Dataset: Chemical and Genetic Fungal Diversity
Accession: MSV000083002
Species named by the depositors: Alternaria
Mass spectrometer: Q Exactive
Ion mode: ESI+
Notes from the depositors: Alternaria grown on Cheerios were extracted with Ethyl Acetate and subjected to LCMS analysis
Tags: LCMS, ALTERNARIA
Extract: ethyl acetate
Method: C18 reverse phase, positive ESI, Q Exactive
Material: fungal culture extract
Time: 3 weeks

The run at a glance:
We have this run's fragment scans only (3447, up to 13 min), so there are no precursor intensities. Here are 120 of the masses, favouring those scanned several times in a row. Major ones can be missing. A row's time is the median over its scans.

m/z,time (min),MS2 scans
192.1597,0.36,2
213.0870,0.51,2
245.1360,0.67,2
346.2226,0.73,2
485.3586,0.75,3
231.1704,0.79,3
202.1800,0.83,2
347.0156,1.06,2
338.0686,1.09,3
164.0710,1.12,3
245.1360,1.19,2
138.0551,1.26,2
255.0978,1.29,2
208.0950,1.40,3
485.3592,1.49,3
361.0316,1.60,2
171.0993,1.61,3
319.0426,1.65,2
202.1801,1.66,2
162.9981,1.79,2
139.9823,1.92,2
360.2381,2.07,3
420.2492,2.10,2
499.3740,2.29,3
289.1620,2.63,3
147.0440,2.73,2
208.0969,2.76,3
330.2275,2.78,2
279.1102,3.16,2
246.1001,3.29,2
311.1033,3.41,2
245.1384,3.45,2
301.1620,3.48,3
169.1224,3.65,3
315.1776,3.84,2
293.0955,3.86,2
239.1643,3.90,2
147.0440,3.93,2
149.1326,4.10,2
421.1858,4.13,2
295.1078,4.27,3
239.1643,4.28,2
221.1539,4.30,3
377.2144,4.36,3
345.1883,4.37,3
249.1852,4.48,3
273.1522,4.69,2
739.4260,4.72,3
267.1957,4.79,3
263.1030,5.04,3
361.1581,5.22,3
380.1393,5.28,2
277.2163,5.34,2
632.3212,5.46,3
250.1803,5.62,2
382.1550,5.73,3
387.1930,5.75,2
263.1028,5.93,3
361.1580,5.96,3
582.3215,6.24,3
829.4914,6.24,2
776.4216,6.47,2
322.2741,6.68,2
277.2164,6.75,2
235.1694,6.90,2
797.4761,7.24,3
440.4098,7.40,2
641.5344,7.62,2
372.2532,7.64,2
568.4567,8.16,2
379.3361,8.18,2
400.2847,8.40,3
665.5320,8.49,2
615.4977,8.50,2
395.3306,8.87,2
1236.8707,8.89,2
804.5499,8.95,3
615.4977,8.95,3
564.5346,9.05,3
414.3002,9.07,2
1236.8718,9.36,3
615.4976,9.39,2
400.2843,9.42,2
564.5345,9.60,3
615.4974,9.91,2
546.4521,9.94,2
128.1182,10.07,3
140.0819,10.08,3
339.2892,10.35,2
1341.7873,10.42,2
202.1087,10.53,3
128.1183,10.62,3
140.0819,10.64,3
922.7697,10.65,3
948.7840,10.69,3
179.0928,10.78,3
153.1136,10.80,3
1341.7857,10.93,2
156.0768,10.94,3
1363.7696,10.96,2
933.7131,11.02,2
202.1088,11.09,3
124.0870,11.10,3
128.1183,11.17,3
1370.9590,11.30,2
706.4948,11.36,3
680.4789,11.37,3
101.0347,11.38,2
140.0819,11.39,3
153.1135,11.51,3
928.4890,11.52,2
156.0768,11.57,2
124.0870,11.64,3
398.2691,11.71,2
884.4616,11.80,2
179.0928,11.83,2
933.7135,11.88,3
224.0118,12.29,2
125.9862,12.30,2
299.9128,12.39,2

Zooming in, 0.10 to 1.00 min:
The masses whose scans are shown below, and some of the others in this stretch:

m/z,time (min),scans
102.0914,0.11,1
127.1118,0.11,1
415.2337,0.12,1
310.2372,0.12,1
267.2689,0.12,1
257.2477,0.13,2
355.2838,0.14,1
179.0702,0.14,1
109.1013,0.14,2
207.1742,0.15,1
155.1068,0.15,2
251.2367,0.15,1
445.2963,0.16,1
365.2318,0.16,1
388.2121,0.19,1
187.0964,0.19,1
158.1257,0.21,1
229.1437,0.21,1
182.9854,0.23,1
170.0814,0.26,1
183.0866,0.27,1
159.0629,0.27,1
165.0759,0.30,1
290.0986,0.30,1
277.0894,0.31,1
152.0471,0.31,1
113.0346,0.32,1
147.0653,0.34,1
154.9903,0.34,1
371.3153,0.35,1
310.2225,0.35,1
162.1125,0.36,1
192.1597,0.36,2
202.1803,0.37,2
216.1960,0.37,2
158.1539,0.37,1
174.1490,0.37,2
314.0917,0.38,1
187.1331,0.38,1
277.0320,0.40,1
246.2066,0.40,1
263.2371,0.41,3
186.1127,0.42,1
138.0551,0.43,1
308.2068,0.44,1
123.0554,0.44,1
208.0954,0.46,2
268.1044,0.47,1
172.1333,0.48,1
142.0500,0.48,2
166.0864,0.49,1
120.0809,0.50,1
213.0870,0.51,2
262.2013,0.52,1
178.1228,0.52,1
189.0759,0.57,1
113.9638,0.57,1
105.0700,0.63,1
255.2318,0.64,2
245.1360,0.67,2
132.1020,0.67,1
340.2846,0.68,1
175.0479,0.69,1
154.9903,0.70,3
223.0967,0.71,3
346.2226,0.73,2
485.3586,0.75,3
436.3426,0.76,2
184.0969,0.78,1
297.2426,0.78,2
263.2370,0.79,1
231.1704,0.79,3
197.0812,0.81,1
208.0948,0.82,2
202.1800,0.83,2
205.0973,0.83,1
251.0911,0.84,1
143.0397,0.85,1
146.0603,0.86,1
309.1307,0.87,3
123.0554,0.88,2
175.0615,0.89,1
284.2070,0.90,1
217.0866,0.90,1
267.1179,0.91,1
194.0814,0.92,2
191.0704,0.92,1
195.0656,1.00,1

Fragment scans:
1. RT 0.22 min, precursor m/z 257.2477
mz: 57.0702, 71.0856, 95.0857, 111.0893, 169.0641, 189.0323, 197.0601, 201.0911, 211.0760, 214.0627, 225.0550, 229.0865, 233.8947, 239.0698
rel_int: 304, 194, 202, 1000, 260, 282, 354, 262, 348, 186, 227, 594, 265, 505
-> Tentative composition C16H33O2+. A better scan would help confirm this.

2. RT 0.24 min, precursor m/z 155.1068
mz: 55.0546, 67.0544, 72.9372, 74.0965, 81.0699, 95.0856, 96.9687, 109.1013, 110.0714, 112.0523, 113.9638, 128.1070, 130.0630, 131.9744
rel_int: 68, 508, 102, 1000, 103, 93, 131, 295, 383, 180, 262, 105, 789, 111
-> C9H15O2+; most likely C9H14O2 as [M+H]+. No structure assigned. Some main peaks are unassigned, so the spectrum may be mixed.

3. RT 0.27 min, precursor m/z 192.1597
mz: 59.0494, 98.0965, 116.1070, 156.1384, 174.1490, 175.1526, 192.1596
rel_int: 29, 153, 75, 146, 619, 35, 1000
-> Level 2: Triisopropanolamine | C9H21NO3 | [M+H]+ | CC(O)CN(CC(C)O)CC(C)O.
Annotated peaks:
  192.1596: C9H22NO3+ precursor
  174.1490: C9H20NO2+ (H2O lost)
  156.1384: C9H18NO+ (2 H2O lost)
  116.1070: C6H14NO+ (C3H8O2 lost)
  98.0965: C6H12N+
  59.0494: C3H7O+

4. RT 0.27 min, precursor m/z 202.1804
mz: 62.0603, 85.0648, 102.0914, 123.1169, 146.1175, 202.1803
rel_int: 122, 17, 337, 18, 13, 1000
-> [M+H]+ of C11H23NO2, probably 4-Hydroxy-1-(2-hydroxyethyl)-2,2,6,6-tetramethylpiperidine, CC1(C)CC(O)CC(C)(C)N1CCO. Class: Piperidines.
Candidates for C11H23NO2 [M+H]+, with the chance of each:
  4-Hydroxy-1-(2-hydroxyethyl)-2,2,6,6-tetramethylpiperidine, CC1(C)CC(O)CC(C)(C)N1CCO 0.78
  1-(2-hydroxyethyl)-2,2,5,6-tetramethylpiperidin-4-ol, CC1C(O)CC(C)(C)N(CCO)C1C 0.04
  1-(2-hydroxyethyl)-2,2,5,5-tetramethylpiperidin-4-ol, CC1(C)CN(CCO)C(C)(C)CC1O 0.04
  something else 0.14
Annotated peaks:
  202.1803: C11H24NO2+ precursor
  123.1169: C9H15+
  102.0914: C5H12NO+
  85.0648: C5H9O+
  62.0603: C2H8NO+

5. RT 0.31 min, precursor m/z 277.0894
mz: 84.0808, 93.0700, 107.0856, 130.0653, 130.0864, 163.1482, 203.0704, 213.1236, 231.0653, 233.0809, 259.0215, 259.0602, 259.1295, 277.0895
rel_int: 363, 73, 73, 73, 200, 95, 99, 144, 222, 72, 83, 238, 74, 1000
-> Fragments with one fitting formula: 130.0864 C6H12NO2+, 107.0856 C8H11+, 93.0700 C7H9+, 84.0808 C5H10N+.

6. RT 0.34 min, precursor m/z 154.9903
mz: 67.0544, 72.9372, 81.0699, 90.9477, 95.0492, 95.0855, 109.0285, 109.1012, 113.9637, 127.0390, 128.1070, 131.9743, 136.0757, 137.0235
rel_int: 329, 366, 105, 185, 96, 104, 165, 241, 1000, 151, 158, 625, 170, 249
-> Likely iron adduct ion: FeC4H7N2O+.

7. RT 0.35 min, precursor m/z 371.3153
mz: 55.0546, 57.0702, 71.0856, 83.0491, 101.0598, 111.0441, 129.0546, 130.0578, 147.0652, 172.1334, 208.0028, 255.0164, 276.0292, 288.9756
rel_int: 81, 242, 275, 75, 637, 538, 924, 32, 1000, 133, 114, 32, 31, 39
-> [M+H]+ of C22H42O4, probably Di(2-ethylhexyl) adipate, CCCCC(CC)COC(=O)CCCCC(=O)OCC(CC)CCCC. Class: Fatty Acyls.
Candidates for C22H42O4 [M+H]+, with the chance of each:
  Di(2-ethylhexyl) adipate, CCCCC(CC)COC(=O)CCCCC(=O)OCC(CC)CCCC 0.89
  something else 0.11
Annotated peaks:
  147.0652: C6H11O4+
  129.0546: C6H9O3+
  111.0441: C6H7O2+
  101.0598: C5H9O2+
  83.0491: C5H7O+
  71.0856: C5H11+
  57.0702: C4H9+
  55.0546: C4H7+

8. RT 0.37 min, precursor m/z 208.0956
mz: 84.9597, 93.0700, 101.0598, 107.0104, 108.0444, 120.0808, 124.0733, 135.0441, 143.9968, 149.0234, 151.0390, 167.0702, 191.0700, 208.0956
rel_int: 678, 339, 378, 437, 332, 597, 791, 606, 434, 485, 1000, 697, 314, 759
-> Precursor loses NH3 to 191.0700. Fragments with one fitting formula: 120.0808 C8H10N+, 108.0444 C6H6NO+, 101.0598 C5H9O2+, 93.0700 C7H9+.

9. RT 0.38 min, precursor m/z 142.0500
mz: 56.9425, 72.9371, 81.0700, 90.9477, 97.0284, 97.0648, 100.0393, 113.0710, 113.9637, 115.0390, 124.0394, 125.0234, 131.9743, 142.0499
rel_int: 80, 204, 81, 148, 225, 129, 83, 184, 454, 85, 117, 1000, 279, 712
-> Ion formula C6H8NO3+; adduct and structure open. A better scan would help confirm this.

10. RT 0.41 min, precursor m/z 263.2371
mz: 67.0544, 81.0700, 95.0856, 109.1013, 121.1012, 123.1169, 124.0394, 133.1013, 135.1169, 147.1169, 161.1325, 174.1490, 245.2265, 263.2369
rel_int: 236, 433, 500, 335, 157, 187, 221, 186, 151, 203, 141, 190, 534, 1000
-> Ion formula C18H31O+; adduct and structure open. Class: Fatty Acyls.
Annotated peaks:
  263.2369: C18H31O+ precursor
  245.2265: C18H29+ (H2O lost)
  161.1325: C12H17+
  147.1169: C11H15+
  135.1169: C10H15+
  133.1013: C10H13+
  123.1169: C9H15+
  121.1012: C9H13+
  109.1013: C8H13+
  95.0856: C7H11+
  81.0700: C6H9+
  67.0544: C5H7+

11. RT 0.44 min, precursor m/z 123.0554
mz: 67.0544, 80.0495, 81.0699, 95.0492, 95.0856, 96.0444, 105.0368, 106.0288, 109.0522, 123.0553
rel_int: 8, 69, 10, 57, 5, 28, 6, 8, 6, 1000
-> Ion formula C6H7N2O+; adduct and structure open. Class: Pyridines and derivatives.
Annotated peaks:
  123.0553: C6H7N2O+ precursor
  106.0288: C6H4NO+ (NH3 lost)
  96.0444: C5H6NO+ (HCN lost)
  80.0495: C5H6N+ (HNCO lost)
  67.0544: C5H7+ (CN2O lost)

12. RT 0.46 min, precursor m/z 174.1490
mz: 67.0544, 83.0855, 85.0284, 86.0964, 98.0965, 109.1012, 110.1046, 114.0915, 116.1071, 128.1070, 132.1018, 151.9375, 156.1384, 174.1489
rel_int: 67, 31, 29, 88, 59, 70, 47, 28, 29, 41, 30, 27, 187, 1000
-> Elutes with scan 3, and together they fit one molecule, C9H21NO3, as [M+H]+ there and [M+H-H2O]+ here. So this ion is probably C9H20NO2+.
Annotated peaks:
  174.1489: C9H20NO2+ precursor
  156.1384: C9H18NO+ (H2O lost)
  109.1012: C8H13+
  85.0284: C4H5O2+
  83.0855: C6H11+ (C3H9NO2 lost)
  67.0544: C5H7+

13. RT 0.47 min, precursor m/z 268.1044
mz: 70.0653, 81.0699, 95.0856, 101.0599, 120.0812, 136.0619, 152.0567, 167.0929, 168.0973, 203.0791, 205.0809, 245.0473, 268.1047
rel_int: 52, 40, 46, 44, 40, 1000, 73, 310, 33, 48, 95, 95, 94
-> C10H14N5O4+; most likely C10H13N5O4 as [M+H]+. No structure assigned.
Candidates for C10H13N5O4 [M+H]+, with the chance of each:
  Adenosine, Nc1ncnc2c1ncn2C1OC(CO)C(O)C1O 0.26
  2-(hydroxymethyl)-5-(2-imino-1H-purin-9-yl)oxolane-3,4-diol, N=c1nc2c(c[nH]1)ncn2C1OC(CO)C(O)C1O 0.08
  something else 0.66
Annotated peaks:
  268.1047: C10H14N5O4+ precursor
  167.0929: C7H11N4O+
  152.0567: C5H6N5O+
  136.0619: C5H6N5+
  120.0812: C8H10N+
  101.0599: C5H9O2+
  95.0856: C7H11+
  81.0699: C6H9+
  70.0653: C4H8N+

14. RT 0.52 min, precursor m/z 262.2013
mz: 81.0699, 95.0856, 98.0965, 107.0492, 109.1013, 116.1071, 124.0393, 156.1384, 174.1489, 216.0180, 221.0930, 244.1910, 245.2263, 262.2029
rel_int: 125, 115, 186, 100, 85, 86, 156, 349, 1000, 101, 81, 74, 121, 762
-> Ion formula C13H28NO4+; adduct and structure open.
Annotated peaks:
  262.2029: C13H28NO4+ precursor
  244.1910: C13H26NO3+ (H2O lost)
  174.1489: C9H20NO2+ (C4H8O2 lost)
  156.1384: C9H18NO+
  116.1071: C6H14NO+
  109.1013: C8H13+
  107.0492: C7H7O+
  98.0965: C6H12N+
  95.0856: C7H11+
  81.0699: C6H9+

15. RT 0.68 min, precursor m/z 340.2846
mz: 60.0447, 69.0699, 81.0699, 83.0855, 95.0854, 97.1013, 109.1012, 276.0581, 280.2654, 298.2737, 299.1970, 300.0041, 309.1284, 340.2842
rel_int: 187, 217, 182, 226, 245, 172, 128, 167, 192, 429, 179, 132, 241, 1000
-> Ion formula C20H38NO3+; adduct and structure open.
Annotated peaks:
  340.2842: C20H38NO3+ precursor
  298.2737: C18H36NO2+ (C2H2O lost)
  109.1012: C8H13+
  97.1013: C7H13+
  95.0854: C7H11+
  83.0855: C6H11+
  81.0699: C6H9+
  69.0699: C5H9+
  60.0447: C2H6NO+

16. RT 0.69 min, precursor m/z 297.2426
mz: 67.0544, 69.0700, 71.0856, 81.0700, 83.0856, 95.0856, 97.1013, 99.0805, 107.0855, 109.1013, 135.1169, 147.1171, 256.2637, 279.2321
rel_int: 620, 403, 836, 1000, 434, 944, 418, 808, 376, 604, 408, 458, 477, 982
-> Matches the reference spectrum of FA 18:2;O: C18H32O3, ion [M+H]+. Class: fatty acid.
Annotated peaks:
  279.2321: C18H31O2+ (H2O lost)
  147.1171: C11H15+
  135.1169: C10H15+
  109.1013: C8H13+
  107.0855: C8H11+
  99.0805: C6H11O+
  97.1013: C7H13+
  95.0856: C7H11+
  83.0856: C6H11+
  81.0700: C6H9+
  71.0856: C5H11+
  69.0700: C5H9+
  67.0544: C5H7+

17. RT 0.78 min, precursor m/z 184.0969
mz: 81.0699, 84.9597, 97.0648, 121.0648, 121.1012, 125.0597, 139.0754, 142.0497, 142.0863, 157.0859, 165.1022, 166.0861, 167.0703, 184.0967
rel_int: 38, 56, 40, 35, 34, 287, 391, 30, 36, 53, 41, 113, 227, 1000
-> Ion formula C9H14NO3+; adduct and structure open.
Annotated peaks:
  184.0967: C9H14NO3+ precursor
  167.0703: C9H11O3+ (NH3 lost)
  166.0861: C9H12NO2+ (H2O lost)
  157.0859: C8H13O3+ (HCN lost)
  142.0863: C7H12NO2+ (C2H2O lost)
  142.0497: C6H8NO3+ (C3H6 lost)
  139.0754: C8H11O2+ (CH3NO lost)
  125.0597: C7H9O2+ (C2H5NO lost)
  121.0648: C8H9O+ (CH5NO2 lost)
  97.0648: C6H9O+ (C3H5NO2 lost)
  81.0699: C6H9+

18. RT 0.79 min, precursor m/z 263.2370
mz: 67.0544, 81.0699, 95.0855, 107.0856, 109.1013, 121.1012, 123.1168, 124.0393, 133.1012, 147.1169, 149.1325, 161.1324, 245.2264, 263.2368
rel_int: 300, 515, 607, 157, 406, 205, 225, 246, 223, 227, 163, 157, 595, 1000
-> Ion formula C18H31O+; adduct and structure open. Class: Fatty Acyls.
Annotated peaks:
  263.2368: C18H31O+ precursor
  245.2264: C18H29+ (H2O lost)
  161.1324: C12H17+
  149.1325: C11H17+
  147.1169: C11H15+
  133.1012: C10H13+
  123.1168: C9H15+
  121.1012: C9H13+
  109.1013: C8H13+
  107.0856: C8H11+
  95.0855: C7H11+
  81.0699: C6H9+
  67.0544: C5H7+

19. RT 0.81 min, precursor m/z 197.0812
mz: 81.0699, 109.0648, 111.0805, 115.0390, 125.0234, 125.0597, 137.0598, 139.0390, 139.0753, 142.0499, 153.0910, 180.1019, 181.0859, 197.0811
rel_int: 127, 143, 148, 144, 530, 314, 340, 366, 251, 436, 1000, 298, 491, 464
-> Ion formula C10H13O4+; adduct and structure open.
Annotated peaks:
  197.0811: C10H13O4+ precursor
  153.0910: C9H13O2+ (CO2 lost)
  139.0753: C8H11O2+ (C2H2O2 lost)
  139.0390: C7H7O3+ (C3H6O lost)
  137.0598: C8H9O2+ (C2H4O2 lost)
  125.0597: C7H9O2+ (C3H4O2 lost)
  125.0234: C6H5O3+ (C4H8O lost)
  115.0390: C5H7O3+ (C5H6O lost)
  111.0805: C7H11O+ (C3H2O3 lost)
  109.0648: C7H9O+ (C3H4O3 lost)
  81.0699: C6H9+

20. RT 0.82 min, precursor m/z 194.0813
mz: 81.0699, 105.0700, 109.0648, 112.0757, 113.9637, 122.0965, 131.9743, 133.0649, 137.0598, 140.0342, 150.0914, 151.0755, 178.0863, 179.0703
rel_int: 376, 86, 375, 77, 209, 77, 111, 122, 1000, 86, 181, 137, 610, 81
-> Ion formula C10H12NO3+; adduct and structure open.
Annotated peaks:
  151.0755: C9H11O2+ (HNCO lost)
  150.0914: C9H12NO+ (CO2 lost)
  140.0342: C6H6NO3+ (C4H6 lost)
  137.0598: C8H9O2+ (C2H3NO lost)
  133.0649: C9H9O+ (CH3NO2 lost)
  122.0965: C8H12N+ (C2O3 lost)
  112.0757: C6H10NO+ (C4H2O2 lost)
  109.0648: C7H9O+ (C3H3NO2 lost)
  105.0700: C8H9+ (C2H3NO3 lost)
  81.0699: C6H9+

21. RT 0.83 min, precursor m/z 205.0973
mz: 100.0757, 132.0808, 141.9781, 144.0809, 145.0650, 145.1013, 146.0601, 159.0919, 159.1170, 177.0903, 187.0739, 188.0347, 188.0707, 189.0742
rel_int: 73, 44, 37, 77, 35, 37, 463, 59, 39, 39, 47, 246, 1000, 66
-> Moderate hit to Tryptophan, NC(Cc1c[nH]c2ccccc12)C(=O)O; C11H12N2O2 as [M+H]+. The formula is firmer than the structure. The isomer O=C(O)CNCc1c[nH]c2ccccc12 fits about as well. Compound class: Organoheterocyclic compounds / Indoles and derivatives.
Annotated peaks:
  188.0707: C11H10NO2+ (NH3 lost)
  159.0919: C10H11N2+ (CH2O2 lost)
  146.0601: C9H8NO+ (C2H5NO lost)
  144.0809: C10H10N+ (CH3NO2 lost)
  132.0808: C9H10N+ (C2H3NO2 lost)

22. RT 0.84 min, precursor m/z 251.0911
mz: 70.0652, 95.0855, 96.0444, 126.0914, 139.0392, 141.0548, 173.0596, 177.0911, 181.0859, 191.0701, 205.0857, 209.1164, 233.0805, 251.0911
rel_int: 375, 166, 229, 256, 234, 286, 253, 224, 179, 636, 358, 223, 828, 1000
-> Precursor loses H2O to 233.0805, CH2O2 to 205.0857, C2H4O2 to 191.0701, C2H2O3 to 177.0911. Fragments with one fitting formula: 141.0548 C7H9O3+, 139.0392 C7H7O3+, 96.0444 C5H6NO+, 95.0855 C7H11+, 70.0652 C4H8N+.

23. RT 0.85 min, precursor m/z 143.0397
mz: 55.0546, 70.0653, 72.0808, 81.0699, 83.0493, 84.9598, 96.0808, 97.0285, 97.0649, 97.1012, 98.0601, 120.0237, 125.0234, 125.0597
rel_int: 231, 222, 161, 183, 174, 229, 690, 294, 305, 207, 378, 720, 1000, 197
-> Fragments with one fitting formula: 98.0601 C5H8NO+, 97.0649 C6H9O+, 83.0493 C5H7O+, 81.0699 C6H9+, 70.0653 C4H8N+.

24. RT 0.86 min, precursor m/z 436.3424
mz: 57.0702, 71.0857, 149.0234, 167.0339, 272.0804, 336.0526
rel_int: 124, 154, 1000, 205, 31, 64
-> C26H46NO4+; most likely C26H42O4 as [M+NH4]+. No structure assigned. Class: Benzene and substituted derivatives.
Candidates for C26H42O4 [M+NH4]+, with the chance of each:
  Dinonyl phthalate, CCCCCCCCCOC(=O)c1ccccc1C(=O)OCCCCCCCCC 0.11
  Octyl decyl phthalate, CCCCCCCCCCOC(=O)c1ccccc1C(=O)OCCCCCCCC 0.05
  1-O-heptyl 2-O-undecyl benzene-1,2-dicarboxylate, CCCCCCCCCCCOC(=O)c1ccccc1C(=O)OCCCCCCC 0.04
  bis(2-ethylheptyl) benzene-1,2-dicarboxylate, CCCCCC(CC)COC(=O)c1ccccc1C(=O)OCC(CC)CCCCC 0.03
  something else 0.77
Annotated peaks:
  167.0339: C8H7O4+
  149.0234: C8H5O3+
  71.0857: C5H11+
  57.0702: C4H9+

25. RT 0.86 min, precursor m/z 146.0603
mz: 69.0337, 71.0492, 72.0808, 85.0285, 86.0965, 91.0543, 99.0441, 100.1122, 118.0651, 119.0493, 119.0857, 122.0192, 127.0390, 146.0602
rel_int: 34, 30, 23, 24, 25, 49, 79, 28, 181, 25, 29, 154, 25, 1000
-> Tentative composition C9H8NO+.

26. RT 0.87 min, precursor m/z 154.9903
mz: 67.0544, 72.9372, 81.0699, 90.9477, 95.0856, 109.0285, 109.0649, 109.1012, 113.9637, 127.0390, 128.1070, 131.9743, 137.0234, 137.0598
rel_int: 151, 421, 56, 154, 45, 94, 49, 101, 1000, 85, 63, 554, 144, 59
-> Reads as inorganic or metal-containing ion.

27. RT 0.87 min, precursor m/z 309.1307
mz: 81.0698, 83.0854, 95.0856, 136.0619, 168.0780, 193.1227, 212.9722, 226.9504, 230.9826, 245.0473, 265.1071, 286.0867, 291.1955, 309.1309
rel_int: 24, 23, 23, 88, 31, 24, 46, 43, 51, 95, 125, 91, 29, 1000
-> Tentative composition C14H22NaO6+. This ion alone may not settle the call.

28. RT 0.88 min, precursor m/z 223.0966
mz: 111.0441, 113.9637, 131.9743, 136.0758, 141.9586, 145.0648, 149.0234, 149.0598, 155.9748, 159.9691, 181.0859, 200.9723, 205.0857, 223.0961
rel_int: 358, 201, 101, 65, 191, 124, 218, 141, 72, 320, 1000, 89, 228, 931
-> C12H15O4+; most likely C12H14O4 as [M+H]+. No structure assigned.
Annotated peaks:
  223.0961: C12H15O4+ precursor
  205.0857: C12H13O3+ (H2O lost)
  181.0859: C10H13O3+ (C2H2O lost)
  149.0598: C9H9O2+ (C3H6O2 lost)
  149.0234: C8H5O3+ (C4H10O lost)
  145.0648: C10H9O+ (C2H6O3 lost)
  111.0441: C6H7O2+

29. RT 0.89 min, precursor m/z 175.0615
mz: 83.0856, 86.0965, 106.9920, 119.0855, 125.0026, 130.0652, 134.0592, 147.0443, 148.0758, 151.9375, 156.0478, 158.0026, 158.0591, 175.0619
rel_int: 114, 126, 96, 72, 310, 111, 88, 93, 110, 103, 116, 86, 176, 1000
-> Fragments with one fitting formula: 130.0652 C9H8N+, 86.0965 C5H12N+, 83.0856 C6H11+.

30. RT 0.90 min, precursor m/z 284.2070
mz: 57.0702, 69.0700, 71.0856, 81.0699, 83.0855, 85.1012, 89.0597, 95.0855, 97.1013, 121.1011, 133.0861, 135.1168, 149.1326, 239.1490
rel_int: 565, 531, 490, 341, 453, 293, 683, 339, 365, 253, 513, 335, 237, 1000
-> C12H30NO6+; most likely C12H26O6 as [M+NH4]+. No structure assigned.
Candidates for C12H26O6 [M+NH4]+, with the chance of each:
  3,6,9,12,15-Pentaoxaheptadecan-1-ol, CCOCCOCCOCCOCCOCCO 0.11
  something else 0.89
Annotated peaks:
  239.1490: C10H23O6+ (C2H7N lost)
  149.1326: C11H17+
  135.1168: C10H15+
  133.0861: C6H13O3+
  121.1011: C9H13+
  97.1013: C7H13+
  95.0855: C7H11+
  89.0597: C4H9O2+
  85.1012: C6H13+
  83.0855: C6H11+
  81.0699: C6H9+
  71.0856: C5H11+
  69.0700: C5H9+
  57.0702: C4H9+

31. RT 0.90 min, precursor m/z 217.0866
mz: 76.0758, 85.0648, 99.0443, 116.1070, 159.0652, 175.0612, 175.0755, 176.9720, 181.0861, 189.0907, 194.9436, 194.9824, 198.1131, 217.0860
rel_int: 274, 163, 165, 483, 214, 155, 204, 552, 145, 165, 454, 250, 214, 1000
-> Precursor loses CO to 189.0907, C2H2O to 175.0755. Fragments with one fitting formula: 99.0443 C5H7O2+, 85.0648 C5H9O+, 76.0758 C3H10NO+.

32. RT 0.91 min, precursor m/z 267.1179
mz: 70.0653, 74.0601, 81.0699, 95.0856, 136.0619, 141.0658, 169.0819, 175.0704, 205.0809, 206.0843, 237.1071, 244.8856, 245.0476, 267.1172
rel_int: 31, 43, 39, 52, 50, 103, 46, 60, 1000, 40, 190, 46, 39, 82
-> C8H16N6NaO3+; most likely C8H16N6O3 as [M+Na]+. No structure assigned. A better scan would help confirm this.
Candidates for C8H16N6O3 [M+Na]+, with the chance of each:
  COCN(COC)c1nc(N)nc(NCO)n1 0.34
  COCNc1nc(NCO)nc(NCOC)n1 0.07
  COCNc1nc(N)nc(N(CO)COC)n1 0.04
  something else 0.55
Annotated peaks:
  267.1172: C8H16N6NaO3+ precursor
  237.1071: C7H14N6NaO2+ (CH2O lost)
  205.0809: C6H10N6NaO+ (C2H6O2 lost)
  141.0658: C6H9N2O2+
  136.0619: C5H6N5+
  74.0601: C3H8NO+

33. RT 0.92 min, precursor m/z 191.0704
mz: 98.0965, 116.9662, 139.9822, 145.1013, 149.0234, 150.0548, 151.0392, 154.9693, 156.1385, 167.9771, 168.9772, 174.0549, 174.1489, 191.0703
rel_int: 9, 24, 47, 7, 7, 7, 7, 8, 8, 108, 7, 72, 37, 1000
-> Tentative composition C11H11O3+. A better scan would help confirm this.

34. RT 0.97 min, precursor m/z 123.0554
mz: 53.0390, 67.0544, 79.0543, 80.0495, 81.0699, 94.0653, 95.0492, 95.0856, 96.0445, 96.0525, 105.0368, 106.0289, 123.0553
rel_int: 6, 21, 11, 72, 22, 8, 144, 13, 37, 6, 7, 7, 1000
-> Ion formula C6H7N2O+; adduct and structure open.

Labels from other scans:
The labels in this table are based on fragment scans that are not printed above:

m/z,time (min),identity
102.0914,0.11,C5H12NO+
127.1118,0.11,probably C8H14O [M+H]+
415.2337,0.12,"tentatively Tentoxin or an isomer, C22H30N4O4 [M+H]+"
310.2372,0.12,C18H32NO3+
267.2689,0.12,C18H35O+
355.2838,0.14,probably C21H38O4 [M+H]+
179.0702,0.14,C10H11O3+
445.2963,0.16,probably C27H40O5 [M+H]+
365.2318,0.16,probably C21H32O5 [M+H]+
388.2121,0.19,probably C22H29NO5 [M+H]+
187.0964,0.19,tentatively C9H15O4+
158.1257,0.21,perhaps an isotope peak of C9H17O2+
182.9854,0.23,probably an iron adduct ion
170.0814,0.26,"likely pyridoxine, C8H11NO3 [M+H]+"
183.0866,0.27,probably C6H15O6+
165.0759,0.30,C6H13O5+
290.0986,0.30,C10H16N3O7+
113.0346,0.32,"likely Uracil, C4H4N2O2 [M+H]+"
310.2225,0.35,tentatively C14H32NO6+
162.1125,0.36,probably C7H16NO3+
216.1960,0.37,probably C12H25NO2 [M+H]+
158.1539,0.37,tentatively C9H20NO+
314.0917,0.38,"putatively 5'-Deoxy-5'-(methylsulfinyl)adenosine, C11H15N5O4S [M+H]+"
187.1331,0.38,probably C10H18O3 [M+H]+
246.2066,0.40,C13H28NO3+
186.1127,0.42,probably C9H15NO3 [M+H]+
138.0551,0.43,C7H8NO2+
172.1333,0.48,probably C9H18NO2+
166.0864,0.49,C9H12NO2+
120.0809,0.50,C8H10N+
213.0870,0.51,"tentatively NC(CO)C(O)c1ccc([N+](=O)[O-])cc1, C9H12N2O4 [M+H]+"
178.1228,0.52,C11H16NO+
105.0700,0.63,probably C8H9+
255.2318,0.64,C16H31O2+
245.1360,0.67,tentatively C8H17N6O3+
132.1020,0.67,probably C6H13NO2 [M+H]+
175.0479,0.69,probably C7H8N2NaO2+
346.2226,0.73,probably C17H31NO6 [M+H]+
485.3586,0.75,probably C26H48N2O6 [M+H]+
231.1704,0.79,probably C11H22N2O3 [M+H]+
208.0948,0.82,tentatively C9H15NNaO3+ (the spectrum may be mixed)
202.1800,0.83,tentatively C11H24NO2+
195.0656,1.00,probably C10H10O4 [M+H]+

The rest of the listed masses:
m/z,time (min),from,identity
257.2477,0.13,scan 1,tentatively C16H33O2+
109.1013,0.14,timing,probably [M+H-H2O]+ of the molecule that gives 127.1118 (C8H14O)
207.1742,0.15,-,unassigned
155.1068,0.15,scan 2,probably C9H14O2 [M+H]+ (the spectrum may be mixed)
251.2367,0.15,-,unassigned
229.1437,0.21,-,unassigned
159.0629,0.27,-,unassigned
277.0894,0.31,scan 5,unassigned
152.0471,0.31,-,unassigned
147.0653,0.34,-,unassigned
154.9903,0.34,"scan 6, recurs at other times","probably an iron adduct ion (perhaps background, or a peak's tail)"
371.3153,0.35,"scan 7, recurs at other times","likely Di(2-ethylhexyl) adipate, C22H42O4 [M+H]+, usually a lab contaminant (perhaps background, or a peak's tail)"
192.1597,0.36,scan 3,"putatively Triisopropanolamine, C9H21NO3 [M+H]+, usually a lab contaminant"
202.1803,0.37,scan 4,"likely 4-Hydroxy-1-(2-hydroxyethyl)-2,2,6,6-tetramethylpiperidine, C11H23NO2 [M+H]+, usually a lab contaminant"
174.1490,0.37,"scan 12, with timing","probably [M+H-H2O]+ of the molecule that gives 192.1597 (putatively Triisopropanolamine), usually a lab contaminant"
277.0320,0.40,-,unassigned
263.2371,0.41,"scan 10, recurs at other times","C18H31O+ (perhaps background, or a peak's tail)"
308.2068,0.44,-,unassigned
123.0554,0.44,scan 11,C6H7N2O+
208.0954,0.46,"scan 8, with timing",probably [M+Na]+ of the molecule that gives 186.1127 (C9H15NO3)
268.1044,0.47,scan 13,probably C10H13N5O4 [M+H]+
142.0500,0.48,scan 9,probably C6H8NO3+
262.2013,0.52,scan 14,C13H28NO4+
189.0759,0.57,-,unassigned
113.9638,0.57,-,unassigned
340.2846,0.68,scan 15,C20H38NO3+
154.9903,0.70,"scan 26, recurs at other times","probably an inorganic or metal-containing ion (perhaps background, or a peak's tail)"
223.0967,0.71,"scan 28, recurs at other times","probably C12H14O4 [M+H]+ (perhaps background, or a peak's tail)"
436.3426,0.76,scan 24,probably C26H42O4 [M+NH4]+
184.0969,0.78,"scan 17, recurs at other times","C9H14NO3+ (perhaps background, or a peak's tail)"
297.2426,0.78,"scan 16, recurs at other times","putatively FA 18:2;O, C18H32O3 [M+H]+ (perhaps background, or a peak's tail)"
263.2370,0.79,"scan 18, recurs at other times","C18H31O+ (perhaps background, or a peak's tail)"
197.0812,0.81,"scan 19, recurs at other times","C10H13O4+ (perhaps background, or a peak's tail)"
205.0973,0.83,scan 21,"tentatively Tryptophan or an isomer, C11H12N2O2 [M+H]+"
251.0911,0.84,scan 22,unassigned
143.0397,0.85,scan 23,unassigned
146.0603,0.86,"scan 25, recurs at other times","tentatively C9H8NO+ (perhaps background, or a peak's tail)"
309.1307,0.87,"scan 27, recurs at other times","tentatively C14H22NaO6+ (perhaps background, or a peak's tail)"
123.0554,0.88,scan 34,probably C6H7N2O+
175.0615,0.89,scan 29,unassigned
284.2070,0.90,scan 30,probably C12H26O6 [M+NH4]+
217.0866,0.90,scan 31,unassigned
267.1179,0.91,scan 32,probably C8H16N6O3 [M+Na]+
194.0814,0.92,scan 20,C10H12NO3+
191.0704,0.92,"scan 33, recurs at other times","tentatively C11H11O3+ (perhaps background, or a peak's tail)"

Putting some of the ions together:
- At 0.11 min, 2 masses probably come from one molecule, C8H14O: 127.1118 [M+H]+ and 109.1013 [M+H-H2O]+.
- At 0.36 min, 2 masses probably come from one molecule, putatively Triisopropanolamine (C9H21NO3), usually a lab contaminant: 192.1597 [M+H]+ and 174.1490 [M+H-H2O]+.
- At 0.42 min, 2 masses probably come from one molecule, C9H15NO3: 186.1127 [M+H]+ and 208.0954 [M+Na]+.